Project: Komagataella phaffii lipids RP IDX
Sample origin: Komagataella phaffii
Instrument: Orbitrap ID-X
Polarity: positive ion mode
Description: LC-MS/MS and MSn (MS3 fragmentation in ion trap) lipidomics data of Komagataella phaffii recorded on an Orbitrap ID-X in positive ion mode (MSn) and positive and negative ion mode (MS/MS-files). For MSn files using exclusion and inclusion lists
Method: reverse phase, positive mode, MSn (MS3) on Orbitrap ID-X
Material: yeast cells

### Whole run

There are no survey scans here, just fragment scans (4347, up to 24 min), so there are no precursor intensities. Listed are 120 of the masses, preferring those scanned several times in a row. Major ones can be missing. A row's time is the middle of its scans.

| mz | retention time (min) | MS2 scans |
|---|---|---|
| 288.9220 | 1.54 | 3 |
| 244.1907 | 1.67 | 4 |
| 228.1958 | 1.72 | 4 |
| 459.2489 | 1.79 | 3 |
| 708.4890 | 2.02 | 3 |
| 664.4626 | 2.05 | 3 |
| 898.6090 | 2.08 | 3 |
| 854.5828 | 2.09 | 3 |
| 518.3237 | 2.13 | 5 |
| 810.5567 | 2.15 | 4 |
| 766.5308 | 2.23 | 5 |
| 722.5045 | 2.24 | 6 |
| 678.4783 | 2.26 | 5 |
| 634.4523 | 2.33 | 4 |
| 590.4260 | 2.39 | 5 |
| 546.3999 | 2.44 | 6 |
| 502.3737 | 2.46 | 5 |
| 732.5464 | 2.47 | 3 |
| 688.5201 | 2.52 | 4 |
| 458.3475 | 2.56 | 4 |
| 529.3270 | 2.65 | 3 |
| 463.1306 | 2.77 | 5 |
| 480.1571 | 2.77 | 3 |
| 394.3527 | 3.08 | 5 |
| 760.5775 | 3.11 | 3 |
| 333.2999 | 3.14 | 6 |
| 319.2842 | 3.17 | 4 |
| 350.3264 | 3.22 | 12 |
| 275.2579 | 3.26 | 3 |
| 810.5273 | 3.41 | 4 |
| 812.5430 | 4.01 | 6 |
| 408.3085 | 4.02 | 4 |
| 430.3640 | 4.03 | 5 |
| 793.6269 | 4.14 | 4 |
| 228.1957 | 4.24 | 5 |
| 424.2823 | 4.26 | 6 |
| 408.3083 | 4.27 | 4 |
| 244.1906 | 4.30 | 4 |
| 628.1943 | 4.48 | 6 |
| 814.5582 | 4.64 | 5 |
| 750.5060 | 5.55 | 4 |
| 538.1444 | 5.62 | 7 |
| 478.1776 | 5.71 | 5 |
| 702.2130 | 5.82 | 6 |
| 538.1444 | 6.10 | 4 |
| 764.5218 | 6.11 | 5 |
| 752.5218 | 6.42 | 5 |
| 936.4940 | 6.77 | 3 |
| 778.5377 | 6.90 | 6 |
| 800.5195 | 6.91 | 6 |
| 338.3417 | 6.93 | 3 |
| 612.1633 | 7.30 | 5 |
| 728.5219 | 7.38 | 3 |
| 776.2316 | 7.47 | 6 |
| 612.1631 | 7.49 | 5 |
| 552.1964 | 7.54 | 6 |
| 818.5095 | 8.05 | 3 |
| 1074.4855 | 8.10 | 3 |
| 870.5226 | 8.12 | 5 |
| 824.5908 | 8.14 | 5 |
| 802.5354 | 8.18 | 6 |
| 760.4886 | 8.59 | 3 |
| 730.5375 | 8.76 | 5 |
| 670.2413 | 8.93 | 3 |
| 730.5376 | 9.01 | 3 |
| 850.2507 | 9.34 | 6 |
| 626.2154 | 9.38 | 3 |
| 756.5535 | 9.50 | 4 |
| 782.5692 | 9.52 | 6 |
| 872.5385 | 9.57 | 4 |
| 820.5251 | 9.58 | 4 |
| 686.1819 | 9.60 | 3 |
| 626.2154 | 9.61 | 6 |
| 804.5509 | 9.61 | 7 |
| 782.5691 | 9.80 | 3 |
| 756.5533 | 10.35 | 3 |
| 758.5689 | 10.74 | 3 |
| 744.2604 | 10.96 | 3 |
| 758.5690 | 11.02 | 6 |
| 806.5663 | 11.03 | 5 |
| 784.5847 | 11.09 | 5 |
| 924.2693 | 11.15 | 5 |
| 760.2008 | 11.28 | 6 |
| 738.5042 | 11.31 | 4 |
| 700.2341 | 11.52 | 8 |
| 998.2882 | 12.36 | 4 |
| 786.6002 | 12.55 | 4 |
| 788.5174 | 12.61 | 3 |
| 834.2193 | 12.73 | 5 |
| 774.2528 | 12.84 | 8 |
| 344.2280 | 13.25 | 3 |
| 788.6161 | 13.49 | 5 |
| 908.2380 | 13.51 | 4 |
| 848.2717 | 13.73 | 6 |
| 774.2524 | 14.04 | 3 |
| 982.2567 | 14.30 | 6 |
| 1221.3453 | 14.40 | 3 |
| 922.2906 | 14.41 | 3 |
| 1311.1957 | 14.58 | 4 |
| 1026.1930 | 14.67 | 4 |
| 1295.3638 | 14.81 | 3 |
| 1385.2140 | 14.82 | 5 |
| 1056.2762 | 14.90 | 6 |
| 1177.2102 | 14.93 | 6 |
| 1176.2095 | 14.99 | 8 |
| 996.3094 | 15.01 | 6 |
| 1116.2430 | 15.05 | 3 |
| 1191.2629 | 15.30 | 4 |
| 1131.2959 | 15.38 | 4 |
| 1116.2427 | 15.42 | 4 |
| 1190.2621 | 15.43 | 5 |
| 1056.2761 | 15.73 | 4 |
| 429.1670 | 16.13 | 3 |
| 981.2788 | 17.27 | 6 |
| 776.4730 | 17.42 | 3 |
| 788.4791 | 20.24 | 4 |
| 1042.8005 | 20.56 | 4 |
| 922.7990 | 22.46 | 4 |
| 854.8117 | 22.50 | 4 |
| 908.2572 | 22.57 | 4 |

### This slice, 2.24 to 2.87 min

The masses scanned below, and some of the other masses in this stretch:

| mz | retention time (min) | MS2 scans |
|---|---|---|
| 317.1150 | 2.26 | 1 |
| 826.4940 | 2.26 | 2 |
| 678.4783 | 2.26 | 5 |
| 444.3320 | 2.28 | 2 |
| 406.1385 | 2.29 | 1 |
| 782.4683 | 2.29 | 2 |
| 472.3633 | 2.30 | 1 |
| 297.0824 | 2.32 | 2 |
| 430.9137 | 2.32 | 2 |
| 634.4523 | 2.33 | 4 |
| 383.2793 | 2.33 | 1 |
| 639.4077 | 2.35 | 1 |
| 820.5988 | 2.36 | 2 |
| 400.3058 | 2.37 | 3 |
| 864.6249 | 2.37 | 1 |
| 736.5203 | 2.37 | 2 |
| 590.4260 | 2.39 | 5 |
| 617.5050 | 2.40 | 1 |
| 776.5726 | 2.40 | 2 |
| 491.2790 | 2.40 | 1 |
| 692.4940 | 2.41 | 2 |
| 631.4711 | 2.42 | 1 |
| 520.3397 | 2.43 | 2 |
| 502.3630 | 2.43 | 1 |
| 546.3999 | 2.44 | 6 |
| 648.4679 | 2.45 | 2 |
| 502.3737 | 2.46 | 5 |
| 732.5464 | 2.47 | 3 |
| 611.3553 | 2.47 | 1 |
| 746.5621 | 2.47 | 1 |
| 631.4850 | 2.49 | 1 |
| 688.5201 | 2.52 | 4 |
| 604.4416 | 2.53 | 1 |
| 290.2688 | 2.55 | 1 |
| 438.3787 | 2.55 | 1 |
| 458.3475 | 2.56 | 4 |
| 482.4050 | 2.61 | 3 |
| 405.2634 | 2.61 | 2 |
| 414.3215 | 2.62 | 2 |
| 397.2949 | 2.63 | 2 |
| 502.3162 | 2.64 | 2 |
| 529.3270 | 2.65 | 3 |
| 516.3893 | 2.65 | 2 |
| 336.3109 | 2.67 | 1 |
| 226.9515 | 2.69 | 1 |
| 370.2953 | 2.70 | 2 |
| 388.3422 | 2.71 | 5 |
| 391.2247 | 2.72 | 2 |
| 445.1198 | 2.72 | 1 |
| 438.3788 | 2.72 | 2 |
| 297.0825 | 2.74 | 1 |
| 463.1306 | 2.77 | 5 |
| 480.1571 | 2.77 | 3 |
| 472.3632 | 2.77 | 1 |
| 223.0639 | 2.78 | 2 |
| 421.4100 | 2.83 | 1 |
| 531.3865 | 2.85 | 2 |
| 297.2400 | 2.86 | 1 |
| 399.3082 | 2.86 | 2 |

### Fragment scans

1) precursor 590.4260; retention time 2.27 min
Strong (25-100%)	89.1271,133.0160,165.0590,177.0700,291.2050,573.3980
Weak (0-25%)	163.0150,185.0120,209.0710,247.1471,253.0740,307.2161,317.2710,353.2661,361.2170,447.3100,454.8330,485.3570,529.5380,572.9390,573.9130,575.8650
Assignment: Composition C31H60NO9+; not identified further. This scan alone may not settle the call. Confidence 0.98.
Fragment ions: 177.0700 C14H9+ | 247.1471 C19H19+ | 573.3980 C31H57O9+ (NH3 lost)

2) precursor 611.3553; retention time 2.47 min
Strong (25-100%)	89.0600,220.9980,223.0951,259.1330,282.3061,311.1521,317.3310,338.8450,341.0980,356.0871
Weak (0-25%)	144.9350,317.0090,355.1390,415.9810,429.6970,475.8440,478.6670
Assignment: Best ion formula, uncertain: C31H56KO9+. Another ion of the same compound would help confirm this.

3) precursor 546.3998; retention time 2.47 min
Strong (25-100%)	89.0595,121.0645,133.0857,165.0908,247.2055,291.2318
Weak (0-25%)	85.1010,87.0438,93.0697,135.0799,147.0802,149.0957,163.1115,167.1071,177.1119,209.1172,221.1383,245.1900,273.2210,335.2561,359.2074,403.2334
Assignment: Tentatively CCCCCCCCCc1ccc(OCCOCCOCCOCCOCCOCCOCCO)cc1 or a related isomer (C29H52O8, [M+NH4]+). Confidence 0.52.
Possible structures for C29H52O8 [M+NH4]+ (probability): CCCCCCCCCc1ccc(OCCOCCOCCOCCOCCOCCOCCO)cc1, p=0.22 | CCCCCCC(C)(C)c1ccc(OCCOCCOCCOCCOCCOCCOCCO)cc1, p=0.18 | something else, p=0.60
Fragment ions: 85.1010 C6H13+ | 87.0438 C4H7O2+ | 121.0645 C8H9O+ | 147.0802 C10H11O+ | 149.0957 C10H13O+ | 163.1115 C11H15O+ | 165.0908 C10H13O2+ | 209.1172 C12H17O3+ | 247.2055 C17H27O+ | 291.2318 C19H31O2+

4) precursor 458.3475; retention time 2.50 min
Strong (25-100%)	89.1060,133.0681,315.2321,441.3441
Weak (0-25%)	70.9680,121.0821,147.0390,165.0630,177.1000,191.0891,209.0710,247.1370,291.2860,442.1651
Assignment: Composition C25H48NO6+; not identified further. This scan alone may not settle the call. Some main peaks are unassigned, so the spectrum may be mixed.

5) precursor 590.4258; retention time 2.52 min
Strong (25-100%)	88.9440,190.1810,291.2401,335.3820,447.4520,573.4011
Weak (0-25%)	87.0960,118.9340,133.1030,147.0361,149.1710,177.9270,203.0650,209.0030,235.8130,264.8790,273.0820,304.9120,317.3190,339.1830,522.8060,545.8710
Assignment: Composition C31H60NO9+; not identified further. This scan alone may not settle the call.

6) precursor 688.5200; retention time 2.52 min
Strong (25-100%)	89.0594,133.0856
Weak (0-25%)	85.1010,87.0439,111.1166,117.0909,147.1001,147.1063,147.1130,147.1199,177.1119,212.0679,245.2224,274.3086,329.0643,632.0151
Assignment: Likely formula C34H70O12 ([M+NH4]+, ion C34H74NO12+). Confidence 0.84.
Possible structures for C34H70O12 [M+NH4]+ (probability): CCCCCCCCCCCCOCCOCCOCCOCCOCCOCCOCCOCCOCCOCCOCCO, p=0.36 | CCCCCCCCCCC(C)OCCOCCOCCOCCOCCOCCOCCOCCOCCOCCOCCO (in silico), p=0.04 | something else, p=0.60
Fragment ions: 85.1010 C6H13+ | 87.0439 C4H7O2+ | 89.0594 C4H9O2+ | 111.1166 C8H15+ | 117.0909 C6H13O2+ | 133.0856 C6H13O3+ | 177.1119 C8H17O4+

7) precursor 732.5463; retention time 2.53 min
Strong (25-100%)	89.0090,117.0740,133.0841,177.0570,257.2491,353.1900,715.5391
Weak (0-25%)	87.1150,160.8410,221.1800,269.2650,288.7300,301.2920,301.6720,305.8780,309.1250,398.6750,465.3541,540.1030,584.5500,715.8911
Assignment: Composition C36H78NO13+; not identified further. This scan alone may not settle the call.

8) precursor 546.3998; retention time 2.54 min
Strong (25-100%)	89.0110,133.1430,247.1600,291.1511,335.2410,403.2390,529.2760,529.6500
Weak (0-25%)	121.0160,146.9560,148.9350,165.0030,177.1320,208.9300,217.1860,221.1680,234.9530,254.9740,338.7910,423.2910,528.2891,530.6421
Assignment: Composition C29H56NO8+; not identified further. This scan alone may not settle the call. Some main peaks are unassigned, so the spectrum may be mixed.

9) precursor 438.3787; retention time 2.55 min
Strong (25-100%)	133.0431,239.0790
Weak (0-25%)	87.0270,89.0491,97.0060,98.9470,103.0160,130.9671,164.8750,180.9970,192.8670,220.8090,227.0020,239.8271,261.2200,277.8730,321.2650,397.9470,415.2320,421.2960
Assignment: Composition C23H52NO6+; not identified further. This scan alone may not settle the call.

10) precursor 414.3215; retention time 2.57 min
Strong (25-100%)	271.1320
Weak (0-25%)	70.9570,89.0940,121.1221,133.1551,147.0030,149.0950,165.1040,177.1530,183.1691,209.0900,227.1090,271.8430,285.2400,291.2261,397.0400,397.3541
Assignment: Composition C23H44NO5+; not identified further. This scan alone may not settle the call. Some main peaks are unassigned, so the spectrum may be mixed.

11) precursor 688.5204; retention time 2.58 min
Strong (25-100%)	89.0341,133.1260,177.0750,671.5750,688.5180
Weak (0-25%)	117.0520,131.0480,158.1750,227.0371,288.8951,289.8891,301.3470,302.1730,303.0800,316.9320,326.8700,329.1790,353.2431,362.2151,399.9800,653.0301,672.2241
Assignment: Best ion formula, uncertain: C34H74NO12+. This scan alone may not settle the call. Some main peaks are unassigned, so the spectrum may be mixed.

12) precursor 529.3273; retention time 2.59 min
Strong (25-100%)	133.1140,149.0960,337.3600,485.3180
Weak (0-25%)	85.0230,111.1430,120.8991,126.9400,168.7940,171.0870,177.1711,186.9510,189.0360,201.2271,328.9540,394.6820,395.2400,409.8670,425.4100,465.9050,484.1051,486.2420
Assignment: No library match. No confident formula. By mass alone: 171.0870 C6H11N4O2+, 149.0960 C10H13O+.

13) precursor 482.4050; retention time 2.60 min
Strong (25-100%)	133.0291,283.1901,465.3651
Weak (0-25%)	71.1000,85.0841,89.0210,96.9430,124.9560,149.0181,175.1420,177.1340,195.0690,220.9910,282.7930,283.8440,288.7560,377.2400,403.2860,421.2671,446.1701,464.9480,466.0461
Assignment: Composition C25H56NO7+; not identified further. This scan alone may not settle the call.

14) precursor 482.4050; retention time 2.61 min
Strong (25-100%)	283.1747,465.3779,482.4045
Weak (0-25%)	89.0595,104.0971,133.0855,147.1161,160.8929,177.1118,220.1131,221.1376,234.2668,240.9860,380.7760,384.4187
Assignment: Likely formula C25H52O7 ([M+NH4]+, ion C25H56NO7+). Confidence 0.85.
Possible structures for C25H52O7 [M+NH4]+ (probability): CCCCCCCCCCCCCOCCOCCOCCOCCOCCOCCO, p=0.33 | CC(C)CCCCCCCCCCOCCOCCOCCOCCOCCOCCO, p=0.15 | something else, p=0.52
Fragment ions: 147.1161 C11H15+ | 283.1747 C12H27O7+ | 465.3779 C25H53O7+ (NH3 lost) | 482.4045 precursor

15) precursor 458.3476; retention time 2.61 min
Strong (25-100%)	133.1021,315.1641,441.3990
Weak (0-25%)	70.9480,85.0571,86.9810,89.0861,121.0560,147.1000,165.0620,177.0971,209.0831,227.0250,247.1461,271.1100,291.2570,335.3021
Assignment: Composition C25H48NO6+; not identified further. This scan alone may not settle the call. Some main peaks are unassigned, so the spectrum may be mixed.

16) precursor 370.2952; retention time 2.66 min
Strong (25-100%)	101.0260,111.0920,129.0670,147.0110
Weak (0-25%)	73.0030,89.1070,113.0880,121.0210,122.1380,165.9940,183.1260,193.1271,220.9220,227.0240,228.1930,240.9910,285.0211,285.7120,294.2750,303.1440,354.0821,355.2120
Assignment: Best ion formula, uncertain: C21H40NO4+. This scan alone may not settle the call. Some main peaks are unassigned, so the spectrum may be mixed.

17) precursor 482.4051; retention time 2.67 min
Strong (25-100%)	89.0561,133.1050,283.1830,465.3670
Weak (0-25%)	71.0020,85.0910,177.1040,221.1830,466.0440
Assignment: Composition C25H56NO7+; not identified further. This scan alone may not settle the call. Some main peaks are unassigned, so the spectrum may be mixed.

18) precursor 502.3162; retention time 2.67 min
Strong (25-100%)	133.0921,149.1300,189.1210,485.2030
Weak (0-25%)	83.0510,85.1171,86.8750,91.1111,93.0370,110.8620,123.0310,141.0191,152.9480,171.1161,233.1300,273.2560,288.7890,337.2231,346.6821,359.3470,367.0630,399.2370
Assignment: Composition C29H44NO6+; not identified further. This scan alone may not settle the call. Some main peaks are unassigned, so the spectrum may be mixed.

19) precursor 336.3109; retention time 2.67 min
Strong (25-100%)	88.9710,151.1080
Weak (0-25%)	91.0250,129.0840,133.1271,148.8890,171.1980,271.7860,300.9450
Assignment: Best ion formula, uncertain: C18H42NO4+. Another ion of the same compound would help confirm this. Some main peaks are unassigned, so the spectrum may be mixed.

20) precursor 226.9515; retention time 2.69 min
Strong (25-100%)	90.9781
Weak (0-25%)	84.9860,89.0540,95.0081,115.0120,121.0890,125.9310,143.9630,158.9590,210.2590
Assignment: Likely salt cluster ion. Confidence 0.65.

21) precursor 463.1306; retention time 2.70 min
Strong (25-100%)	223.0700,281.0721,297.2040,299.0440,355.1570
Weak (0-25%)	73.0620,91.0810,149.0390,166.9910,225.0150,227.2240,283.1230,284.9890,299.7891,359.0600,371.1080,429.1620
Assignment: Composition C23H22F3N2O3S+; not identified further. This scan alone may not settle the call. Confidence 0.91.
Fragment ions: 299.0440 C16H9F2N2S+ | 355.1570 C21H22FNO3+•

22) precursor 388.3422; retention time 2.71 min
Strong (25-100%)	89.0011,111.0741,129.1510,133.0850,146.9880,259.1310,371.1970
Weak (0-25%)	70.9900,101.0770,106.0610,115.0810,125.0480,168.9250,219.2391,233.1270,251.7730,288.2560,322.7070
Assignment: Best ion formula, uncertain: C22H46NO4+. Some main peaks are unassigned, so the spectrum may be mixed.

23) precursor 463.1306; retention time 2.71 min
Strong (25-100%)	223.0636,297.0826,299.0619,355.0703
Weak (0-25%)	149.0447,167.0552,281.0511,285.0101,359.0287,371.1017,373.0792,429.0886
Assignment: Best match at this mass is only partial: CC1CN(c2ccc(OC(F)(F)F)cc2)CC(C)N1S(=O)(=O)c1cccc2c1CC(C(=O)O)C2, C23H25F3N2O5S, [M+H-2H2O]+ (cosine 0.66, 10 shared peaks). No confident formula.

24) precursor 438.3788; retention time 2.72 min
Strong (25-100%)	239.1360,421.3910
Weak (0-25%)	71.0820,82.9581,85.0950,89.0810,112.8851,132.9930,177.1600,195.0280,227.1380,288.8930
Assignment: Composition C23H52NO6+; not identified further. This scan alone may not settle the call. Some main peaks are unassigned, so the spectrum may be mixed.

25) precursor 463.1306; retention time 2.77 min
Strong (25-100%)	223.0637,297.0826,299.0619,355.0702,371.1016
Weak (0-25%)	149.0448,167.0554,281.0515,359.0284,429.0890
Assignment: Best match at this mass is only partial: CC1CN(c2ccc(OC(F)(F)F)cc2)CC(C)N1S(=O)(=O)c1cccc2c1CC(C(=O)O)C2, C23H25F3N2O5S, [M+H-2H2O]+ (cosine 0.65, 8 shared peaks). No confident formula.

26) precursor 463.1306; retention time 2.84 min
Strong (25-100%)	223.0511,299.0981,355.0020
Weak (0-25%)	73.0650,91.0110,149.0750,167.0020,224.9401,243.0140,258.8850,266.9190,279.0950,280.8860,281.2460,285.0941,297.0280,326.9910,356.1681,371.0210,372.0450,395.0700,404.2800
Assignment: Best ion formula, uncertain: C23H22F3N2O3S+. This scan alone may not settle the call. Confidence 0.82.
Fragment ions: 73.0650 C4H9O+ | 91.0110 C2HF2N2+ | 297.0280 C16H7F2N2S+

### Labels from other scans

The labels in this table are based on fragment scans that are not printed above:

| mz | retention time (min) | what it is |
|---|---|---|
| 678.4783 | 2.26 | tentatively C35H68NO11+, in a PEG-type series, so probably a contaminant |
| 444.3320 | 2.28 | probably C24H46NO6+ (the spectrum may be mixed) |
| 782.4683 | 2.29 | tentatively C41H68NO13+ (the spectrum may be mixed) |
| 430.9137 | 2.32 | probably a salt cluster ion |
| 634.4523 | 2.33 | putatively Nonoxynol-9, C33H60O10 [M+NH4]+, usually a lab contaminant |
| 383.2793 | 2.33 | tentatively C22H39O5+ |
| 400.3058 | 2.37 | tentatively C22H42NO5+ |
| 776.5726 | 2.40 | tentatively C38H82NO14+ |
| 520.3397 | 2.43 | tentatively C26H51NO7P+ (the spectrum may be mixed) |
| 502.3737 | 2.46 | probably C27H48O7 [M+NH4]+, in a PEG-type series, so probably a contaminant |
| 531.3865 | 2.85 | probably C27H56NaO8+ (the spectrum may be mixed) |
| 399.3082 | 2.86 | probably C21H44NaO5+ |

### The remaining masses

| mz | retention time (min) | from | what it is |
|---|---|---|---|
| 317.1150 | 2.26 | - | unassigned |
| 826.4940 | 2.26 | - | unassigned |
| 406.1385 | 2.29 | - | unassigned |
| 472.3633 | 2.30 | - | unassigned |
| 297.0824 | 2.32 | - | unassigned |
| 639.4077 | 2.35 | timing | probably [M+Na]+ of the molecule that gives 634.4523 (putatively Nonoxynol-9), usually a lab contaminant |
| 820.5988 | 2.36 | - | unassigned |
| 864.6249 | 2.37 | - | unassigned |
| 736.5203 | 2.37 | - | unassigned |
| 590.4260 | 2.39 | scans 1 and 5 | probably C31H60NO9+, in a PEG-type series, so probably a contaminant |
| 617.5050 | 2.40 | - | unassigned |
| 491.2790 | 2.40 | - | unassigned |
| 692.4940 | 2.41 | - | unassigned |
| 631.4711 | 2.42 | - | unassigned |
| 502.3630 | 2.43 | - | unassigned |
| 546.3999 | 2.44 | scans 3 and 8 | tentatively CCCCCCCCCc1ccc(OCCOCCOCCOCCOCCOCCOCCO)cc1 or an isomer, C29H52O8 [M+NH4]+, usually a lab contaminant |
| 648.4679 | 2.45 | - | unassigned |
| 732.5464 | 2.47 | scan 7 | probably C36H78NO13+ |
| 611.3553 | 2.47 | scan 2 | tentatively C31H56KO9+ |
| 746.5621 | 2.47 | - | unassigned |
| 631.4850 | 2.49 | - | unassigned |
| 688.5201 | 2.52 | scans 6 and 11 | probably C34H70O12 [M+NH4]+ |
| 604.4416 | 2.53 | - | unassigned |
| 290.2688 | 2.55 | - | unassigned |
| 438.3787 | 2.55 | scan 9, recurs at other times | probably C23H52NO6+ (perhaps background, or a peak's tail) |
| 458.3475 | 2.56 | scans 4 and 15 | probably C25H48NO6+ (the spectrum may be mixed), in a PEG-type series, so probably a contaminant |
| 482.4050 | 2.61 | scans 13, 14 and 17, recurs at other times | probably C25H52O7 [M+NH4]+ (perhaps background, or a peak's tail) |
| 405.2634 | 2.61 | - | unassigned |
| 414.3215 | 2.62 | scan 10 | probably C23H44NO5+ (the spectrum may be mixed), in a PEG-type series, so probably a contaminant |
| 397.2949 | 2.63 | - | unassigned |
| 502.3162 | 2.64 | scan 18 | probably C29H44NO6+ (the spectrum may be mixed) |
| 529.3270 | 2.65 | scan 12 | unassigned |
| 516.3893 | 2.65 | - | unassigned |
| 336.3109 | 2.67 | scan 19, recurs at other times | tentatively C18H42NO4+ (the spectrum may be mixed) (perhaps background, or a peak's tail) |
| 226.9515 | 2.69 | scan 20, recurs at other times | probably a salt cluster ion (perhaps background, or a peak's tail) |
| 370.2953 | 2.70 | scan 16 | tentatively C21H40NO4+ (the spectrum may be mixed), in a PEG-type series, so probably a contaminant |
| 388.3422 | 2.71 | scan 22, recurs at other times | tentatively C22H46NO4+ (the spectrum may be mixed) (perhaps background, or a peak's tail) |
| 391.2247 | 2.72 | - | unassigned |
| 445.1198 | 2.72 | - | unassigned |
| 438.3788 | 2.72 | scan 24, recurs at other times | probably C23H52NO6+ (the spectrum may be mixed) (perhaps background, or a peak's tail) |
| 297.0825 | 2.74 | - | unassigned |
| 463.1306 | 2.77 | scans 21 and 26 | probably C23H22F3N2O3S+ |
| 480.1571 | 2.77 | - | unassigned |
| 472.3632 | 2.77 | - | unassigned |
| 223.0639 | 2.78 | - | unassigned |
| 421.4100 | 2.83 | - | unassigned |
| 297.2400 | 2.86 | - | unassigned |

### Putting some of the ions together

- At 2.33 min, 2 masses probably come from one molecule, putatively Nonoxynol-9 (C33H60O10), usually a lab contaminant: 634.4523 [M+NH4]+ and 639.4077 [M+Na]+.